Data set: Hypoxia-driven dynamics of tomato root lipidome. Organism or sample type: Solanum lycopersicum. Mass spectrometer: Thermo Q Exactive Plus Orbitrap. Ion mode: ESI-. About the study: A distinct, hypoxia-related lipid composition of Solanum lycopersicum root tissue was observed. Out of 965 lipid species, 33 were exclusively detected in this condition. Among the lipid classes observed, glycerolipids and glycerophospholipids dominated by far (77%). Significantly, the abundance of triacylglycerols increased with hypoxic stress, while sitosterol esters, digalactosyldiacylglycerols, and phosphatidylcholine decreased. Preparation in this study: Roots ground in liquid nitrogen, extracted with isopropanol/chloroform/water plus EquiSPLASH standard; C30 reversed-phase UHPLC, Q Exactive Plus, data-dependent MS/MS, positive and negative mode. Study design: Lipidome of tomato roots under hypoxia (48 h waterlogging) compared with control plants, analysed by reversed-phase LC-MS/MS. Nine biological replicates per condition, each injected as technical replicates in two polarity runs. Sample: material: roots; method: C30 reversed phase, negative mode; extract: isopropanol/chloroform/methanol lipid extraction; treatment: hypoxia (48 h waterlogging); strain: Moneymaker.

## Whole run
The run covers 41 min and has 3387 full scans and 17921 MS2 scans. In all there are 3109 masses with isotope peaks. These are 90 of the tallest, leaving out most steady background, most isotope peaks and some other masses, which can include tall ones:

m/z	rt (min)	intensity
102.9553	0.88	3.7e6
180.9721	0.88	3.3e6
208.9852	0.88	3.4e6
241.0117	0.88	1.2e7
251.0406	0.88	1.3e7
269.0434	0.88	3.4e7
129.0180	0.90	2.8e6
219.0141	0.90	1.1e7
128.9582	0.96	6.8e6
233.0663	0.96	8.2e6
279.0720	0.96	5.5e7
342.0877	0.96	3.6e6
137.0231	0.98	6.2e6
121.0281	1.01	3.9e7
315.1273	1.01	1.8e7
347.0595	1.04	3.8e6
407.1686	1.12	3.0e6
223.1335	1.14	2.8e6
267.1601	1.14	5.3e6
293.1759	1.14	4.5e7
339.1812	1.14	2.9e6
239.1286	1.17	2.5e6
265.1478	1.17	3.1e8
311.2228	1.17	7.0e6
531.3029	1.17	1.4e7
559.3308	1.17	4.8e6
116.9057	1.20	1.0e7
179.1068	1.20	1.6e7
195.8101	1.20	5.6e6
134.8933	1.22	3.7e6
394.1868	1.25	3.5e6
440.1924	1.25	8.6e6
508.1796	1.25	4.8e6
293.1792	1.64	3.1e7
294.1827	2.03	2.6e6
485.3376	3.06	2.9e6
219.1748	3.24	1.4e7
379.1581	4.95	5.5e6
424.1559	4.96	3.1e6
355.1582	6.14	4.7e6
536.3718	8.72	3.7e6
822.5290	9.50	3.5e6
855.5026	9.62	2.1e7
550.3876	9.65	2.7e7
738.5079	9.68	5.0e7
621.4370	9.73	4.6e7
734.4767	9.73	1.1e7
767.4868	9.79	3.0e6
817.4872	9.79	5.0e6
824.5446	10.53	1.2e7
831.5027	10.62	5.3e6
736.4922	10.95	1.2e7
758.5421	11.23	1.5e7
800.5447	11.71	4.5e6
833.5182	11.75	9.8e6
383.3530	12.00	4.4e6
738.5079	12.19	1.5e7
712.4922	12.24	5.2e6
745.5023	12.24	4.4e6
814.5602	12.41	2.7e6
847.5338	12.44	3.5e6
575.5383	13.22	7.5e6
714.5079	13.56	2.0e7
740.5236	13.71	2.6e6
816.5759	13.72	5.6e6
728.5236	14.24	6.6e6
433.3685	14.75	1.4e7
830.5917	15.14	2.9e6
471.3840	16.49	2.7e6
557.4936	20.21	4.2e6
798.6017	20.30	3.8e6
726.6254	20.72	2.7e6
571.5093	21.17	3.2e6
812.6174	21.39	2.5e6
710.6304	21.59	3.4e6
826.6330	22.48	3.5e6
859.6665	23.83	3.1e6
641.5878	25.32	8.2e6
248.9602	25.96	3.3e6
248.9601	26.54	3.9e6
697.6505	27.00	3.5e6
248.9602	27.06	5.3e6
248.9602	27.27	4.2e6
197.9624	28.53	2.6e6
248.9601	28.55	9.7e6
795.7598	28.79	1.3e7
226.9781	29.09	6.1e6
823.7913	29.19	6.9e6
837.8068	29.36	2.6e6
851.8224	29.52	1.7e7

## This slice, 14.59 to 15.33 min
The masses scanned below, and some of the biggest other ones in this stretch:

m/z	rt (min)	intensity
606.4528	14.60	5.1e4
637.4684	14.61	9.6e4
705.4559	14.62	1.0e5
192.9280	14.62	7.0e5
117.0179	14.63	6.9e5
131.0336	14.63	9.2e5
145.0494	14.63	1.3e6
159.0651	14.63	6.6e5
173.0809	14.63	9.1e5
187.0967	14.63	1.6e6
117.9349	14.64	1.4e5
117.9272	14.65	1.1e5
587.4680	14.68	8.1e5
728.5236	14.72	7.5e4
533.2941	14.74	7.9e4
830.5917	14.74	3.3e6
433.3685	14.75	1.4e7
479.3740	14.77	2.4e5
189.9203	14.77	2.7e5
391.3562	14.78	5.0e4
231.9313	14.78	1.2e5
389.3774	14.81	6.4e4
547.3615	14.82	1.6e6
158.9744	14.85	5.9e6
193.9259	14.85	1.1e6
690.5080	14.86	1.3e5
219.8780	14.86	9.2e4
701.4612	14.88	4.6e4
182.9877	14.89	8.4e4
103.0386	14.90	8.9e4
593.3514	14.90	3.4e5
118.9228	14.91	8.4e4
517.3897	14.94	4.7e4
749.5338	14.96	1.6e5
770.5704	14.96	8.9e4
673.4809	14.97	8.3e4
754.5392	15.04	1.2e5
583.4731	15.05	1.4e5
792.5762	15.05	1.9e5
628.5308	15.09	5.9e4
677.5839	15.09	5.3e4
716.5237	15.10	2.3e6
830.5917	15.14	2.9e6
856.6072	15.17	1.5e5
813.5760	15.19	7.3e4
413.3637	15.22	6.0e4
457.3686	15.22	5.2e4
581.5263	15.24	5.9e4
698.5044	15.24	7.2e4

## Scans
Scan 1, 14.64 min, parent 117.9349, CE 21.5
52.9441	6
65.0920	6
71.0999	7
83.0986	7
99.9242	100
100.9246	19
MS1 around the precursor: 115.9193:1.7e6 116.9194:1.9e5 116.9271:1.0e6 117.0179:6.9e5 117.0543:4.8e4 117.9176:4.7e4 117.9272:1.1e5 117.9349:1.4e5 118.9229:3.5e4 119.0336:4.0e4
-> Likely inorganic or metal-containing ion. (p = 0.65) The spectrum may be mixed.

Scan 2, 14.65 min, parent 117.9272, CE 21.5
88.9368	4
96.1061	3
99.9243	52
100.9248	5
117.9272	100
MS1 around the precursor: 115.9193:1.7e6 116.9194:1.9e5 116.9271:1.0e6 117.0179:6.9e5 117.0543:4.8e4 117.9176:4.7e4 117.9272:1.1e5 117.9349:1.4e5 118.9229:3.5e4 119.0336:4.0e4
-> Likely inorganic or metal-containing ion. (p = 0.65) The spectrum may be mixed.

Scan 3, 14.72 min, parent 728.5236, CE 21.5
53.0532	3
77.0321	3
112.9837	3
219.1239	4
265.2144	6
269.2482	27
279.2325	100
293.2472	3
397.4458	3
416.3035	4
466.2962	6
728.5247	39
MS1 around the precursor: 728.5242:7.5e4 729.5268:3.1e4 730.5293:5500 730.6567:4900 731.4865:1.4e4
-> C40H75NO8P-; most likely C40H76NO8P as [M-H]-. No structure assigned. (p = 0.97).
Peak assignments:
  219.1239 = C10H19O5-
  269.2482 = C17H33O2-
  279.2325 = C18H31O2-
  728.5247 = precursor

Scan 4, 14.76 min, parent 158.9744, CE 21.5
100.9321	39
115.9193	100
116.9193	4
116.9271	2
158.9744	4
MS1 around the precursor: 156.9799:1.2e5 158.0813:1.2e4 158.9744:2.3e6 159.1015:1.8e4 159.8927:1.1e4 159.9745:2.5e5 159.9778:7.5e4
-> Likely inorganic or metal-containing ion. (p = 0.80)

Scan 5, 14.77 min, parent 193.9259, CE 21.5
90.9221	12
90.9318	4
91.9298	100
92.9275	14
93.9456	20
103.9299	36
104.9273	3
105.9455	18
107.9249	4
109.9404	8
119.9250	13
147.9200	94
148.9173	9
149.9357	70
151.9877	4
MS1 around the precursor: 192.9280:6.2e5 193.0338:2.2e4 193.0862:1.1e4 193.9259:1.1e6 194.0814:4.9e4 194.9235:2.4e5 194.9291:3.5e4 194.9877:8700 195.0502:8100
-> Likely inorganic or metal-containing ion. (p = 0.80)

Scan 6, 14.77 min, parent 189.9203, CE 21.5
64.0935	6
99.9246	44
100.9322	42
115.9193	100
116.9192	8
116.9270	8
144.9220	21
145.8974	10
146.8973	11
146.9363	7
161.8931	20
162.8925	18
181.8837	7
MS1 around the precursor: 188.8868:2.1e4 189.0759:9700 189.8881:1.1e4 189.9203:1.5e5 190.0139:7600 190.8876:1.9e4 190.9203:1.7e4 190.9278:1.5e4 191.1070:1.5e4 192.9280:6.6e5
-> Likely inorganic or metal-containing ion. (p = 0.80)

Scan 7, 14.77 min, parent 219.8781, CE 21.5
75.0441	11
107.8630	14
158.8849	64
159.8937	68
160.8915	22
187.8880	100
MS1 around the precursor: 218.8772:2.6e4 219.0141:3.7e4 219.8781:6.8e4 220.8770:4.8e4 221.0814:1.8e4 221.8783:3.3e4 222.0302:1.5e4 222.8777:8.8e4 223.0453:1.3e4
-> Likely inorganic or metal-containing ion. (p = 0.80)

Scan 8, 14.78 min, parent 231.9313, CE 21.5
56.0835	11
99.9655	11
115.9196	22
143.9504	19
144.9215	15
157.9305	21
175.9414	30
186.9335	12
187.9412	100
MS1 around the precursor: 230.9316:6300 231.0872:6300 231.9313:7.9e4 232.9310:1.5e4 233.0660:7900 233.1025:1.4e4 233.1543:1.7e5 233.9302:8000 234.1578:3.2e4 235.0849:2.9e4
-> Likely inorganic or metal-containing ion. (p = 0.80)

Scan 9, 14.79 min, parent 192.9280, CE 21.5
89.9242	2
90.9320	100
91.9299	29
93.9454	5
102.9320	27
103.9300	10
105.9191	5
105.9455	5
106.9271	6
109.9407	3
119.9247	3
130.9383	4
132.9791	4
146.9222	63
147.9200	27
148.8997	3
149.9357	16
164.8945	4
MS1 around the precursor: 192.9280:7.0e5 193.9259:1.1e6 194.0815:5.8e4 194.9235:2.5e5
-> Likely inorganic or metal-containing ion. (p = 0.80)

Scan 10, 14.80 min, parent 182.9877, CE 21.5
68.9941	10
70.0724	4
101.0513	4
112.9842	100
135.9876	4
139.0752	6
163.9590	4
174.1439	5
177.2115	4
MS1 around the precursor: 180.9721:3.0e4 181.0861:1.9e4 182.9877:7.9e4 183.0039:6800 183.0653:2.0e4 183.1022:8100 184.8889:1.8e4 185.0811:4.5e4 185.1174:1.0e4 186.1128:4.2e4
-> Likely inorganic or metal-containing ion. This scan alone may not settle the call. (p = 0.78)

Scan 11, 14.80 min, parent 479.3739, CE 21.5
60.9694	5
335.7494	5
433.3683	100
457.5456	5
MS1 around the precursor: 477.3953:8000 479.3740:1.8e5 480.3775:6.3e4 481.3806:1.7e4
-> Composition C29H51O5-; not identified further. (p = 0.96).
Peak assignments:
  433.3683 = C28H49O3- (CH2O2 lost)

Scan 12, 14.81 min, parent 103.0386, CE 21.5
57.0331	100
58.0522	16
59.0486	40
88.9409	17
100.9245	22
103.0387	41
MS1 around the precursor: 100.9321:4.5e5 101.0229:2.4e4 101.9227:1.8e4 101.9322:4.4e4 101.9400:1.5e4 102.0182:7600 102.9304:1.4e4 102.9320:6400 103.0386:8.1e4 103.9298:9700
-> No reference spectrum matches. No confident formula. Mass differences fit CO2 to 59.0486, CH2O2 to 57.0331.

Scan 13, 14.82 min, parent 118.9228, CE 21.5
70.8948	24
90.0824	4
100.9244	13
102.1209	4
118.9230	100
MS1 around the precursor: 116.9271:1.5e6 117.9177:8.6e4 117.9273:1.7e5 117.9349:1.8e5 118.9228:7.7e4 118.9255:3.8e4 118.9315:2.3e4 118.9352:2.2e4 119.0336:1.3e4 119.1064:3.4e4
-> Likely inorganic or metal-containing ion. (p = 0.65) The spectrum may be mixed.

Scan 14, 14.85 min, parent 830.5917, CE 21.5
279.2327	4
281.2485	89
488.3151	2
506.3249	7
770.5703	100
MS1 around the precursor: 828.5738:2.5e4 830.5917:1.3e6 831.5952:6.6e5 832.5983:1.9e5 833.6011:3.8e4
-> PC 18:1_18:1, C44H84NO8P, [M+HCOO]-; phosphatidylcholine by its class-specific fragments.
Peak assignments:
  279.2327 = C18H31O2-
  281.2485 = C18H33O2-
  506.3249 = C25H49NO7P-
  770.5703 = C43H81NO8P- (C2H4O2 lost)

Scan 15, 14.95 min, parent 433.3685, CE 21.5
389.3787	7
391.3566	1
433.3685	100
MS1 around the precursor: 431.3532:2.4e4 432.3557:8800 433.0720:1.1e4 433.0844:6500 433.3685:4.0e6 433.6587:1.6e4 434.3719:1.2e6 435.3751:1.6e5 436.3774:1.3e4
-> Elutes with scan 11, and together they fit one molecule, C28H50O3, as [M+HCOO]- there and [M-H]- here. That would make the ion C28H49O3-.
Candidates for C28H50O3 [M-H]-, with the chance of each:
  0.49 4-hydroxy-6-tricosylpyran-2-one, CCCCCCCCCCCCCCCCCCCCCCCc1cc(O)cc(=O)o1
  0.51 something else
Peak assignments:
  389.3787 = C27H49O- (CO2 lost)
  391.3566 = C26H47O2- (C2H2O lost)
  433.3685 = precursor

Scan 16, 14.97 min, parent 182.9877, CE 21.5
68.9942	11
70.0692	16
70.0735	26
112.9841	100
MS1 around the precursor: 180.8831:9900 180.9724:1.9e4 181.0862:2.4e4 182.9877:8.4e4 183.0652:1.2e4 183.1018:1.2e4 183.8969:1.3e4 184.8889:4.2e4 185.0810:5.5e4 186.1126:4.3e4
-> Likely inorganic or metal-containing ion. This scan alone may not settle the call. (p = 0.78)

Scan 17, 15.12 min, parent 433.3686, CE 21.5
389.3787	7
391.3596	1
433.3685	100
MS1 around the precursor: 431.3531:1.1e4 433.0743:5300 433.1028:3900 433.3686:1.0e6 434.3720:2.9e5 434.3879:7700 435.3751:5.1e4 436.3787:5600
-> This mass peaks at the same time as that of scan 11, and the two masses fit one molecule, C28H50O3, as [M+HCOO]- there and [M-H]- here. So this ion is probably C28H49O3-.
Candidates for C28H50O3 [M-H]-, with the chance of each:
  0.49 4-hydroxy-6-tricosylpyran-2-one, CCCCCCCCCCCCCCCCCCCCCCCc1cc(O)cc(=O)o1
  0.51 something else
Peak assignments:
  389.3787 = C27H49O- (CO2 lost)
  433.3685 = precursor

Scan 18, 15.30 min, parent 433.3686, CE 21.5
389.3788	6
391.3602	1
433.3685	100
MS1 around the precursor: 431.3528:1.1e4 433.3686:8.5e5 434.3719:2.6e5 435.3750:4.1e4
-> This mass peaks at the same time as that of scan 11, and together they fit one molecule, C28H50O3, as [M+HCOO]- there and [M-H]- here. The ion is then C28H49O3-.
Candidates for C28H50O3 [M-H]-, with the chance of each:
  0.49 4-hydroxy-6-tricosylpyran-2-one, CCCCCCCCCCCCCCCCCCCCCCCc1cc(O)cc(=O)o1
  0.51 something else
Peak assignments:
  389.3788 = C27H49O- (CO2 lost)
  433.3685 = precursor

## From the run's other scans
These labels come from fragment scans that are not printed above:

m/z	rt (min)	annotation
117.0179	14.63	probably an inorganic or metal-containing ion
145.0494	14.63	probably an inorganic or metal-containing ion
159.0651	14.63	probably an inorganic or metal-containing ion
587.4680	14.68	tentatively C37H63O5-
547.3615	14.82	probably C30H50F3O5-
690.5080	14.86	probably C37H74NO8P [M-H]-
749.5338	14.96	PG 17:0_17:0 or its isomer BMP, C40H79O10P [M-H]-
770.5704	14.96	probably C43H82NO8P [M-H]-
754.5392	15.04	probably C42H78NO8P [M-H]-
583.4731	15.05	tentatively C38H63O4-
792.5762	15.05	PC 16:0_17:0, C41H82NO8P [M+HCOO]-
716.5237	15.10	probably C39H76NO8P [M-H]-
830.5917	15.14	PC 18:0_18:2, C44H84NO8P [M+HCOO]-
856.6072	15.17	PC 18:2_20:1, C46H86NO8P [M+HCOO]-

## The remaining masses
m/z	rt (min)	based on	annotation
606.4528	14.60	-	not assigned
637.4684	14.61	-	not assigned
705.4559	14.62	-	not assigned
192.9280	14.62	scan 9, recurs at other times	probably an inorganic or metal-containing ion (perhaps background, or a peak's tail)
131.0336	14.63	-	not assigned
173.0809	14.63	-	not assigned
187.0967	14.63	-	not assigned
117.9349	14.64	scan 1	probably an inorganic or metal-containing ion
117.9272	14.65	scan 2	probably an inorganic or metal-containing ion
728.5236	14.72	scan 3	probably C40H76NO8P [M-H]-
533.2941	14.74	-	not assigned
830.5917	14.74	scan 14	PC 18:1_18:1, C44H84NO8P [M+HCOO]-
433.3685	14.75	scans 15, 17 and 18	probably C28H50O3 [M-H]-
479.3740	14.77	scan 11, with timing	probably [M+HCOO]- of the molecule that gives 433.3685 (C28H50O3)
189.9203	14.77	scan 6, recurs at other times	probably an inorganic or metal-containing ion (perhaps background, or a peak's tail)
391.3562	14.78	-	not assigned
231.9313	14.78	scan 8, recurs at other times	probably an inorganic or metal-containing ion (perhaps background, or a peak's tail)
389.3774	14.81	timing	probably an in-source fragment of the molecule that gives 433.3685 (C28H50O3)
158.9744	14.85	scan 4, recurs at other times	probably an inorganic or metal-containing ion (perhaps background, or a peak's tail)
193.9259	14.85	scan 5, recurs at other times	probably an inorganic or metal-containing ion (perhaps background, or a peak's tail)
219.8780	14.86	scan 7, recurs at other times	probably an inorganic or metal-containing ion (perhaps background, or a peak's tail)
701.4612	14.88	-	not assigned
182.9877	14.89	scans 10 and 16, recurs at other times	probably an inorganic or metal-containing ion (perhaps background, or a peak's tail)
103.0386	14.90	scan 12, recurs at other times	not assigned (perhaps background, or a peak's tail)
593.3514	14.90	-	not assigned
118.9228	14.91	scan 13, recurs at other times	probably an inorganic or metal-containing ion (perhaps background, or a peak's tail)
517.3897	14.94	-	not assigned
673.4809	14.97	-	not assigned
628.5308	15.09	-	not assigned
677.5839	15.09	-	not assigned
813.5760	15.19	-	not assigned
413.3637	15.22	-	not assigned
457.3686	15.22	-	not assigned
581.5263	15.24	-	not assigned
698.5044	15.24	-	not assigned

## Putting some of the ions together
- At 14.75 min, 3 masses probably come from one molecule, C28H50O3: 433.3685 [M-H]-, 479.3740 [M+HCOO]- and 389.3774 fragment.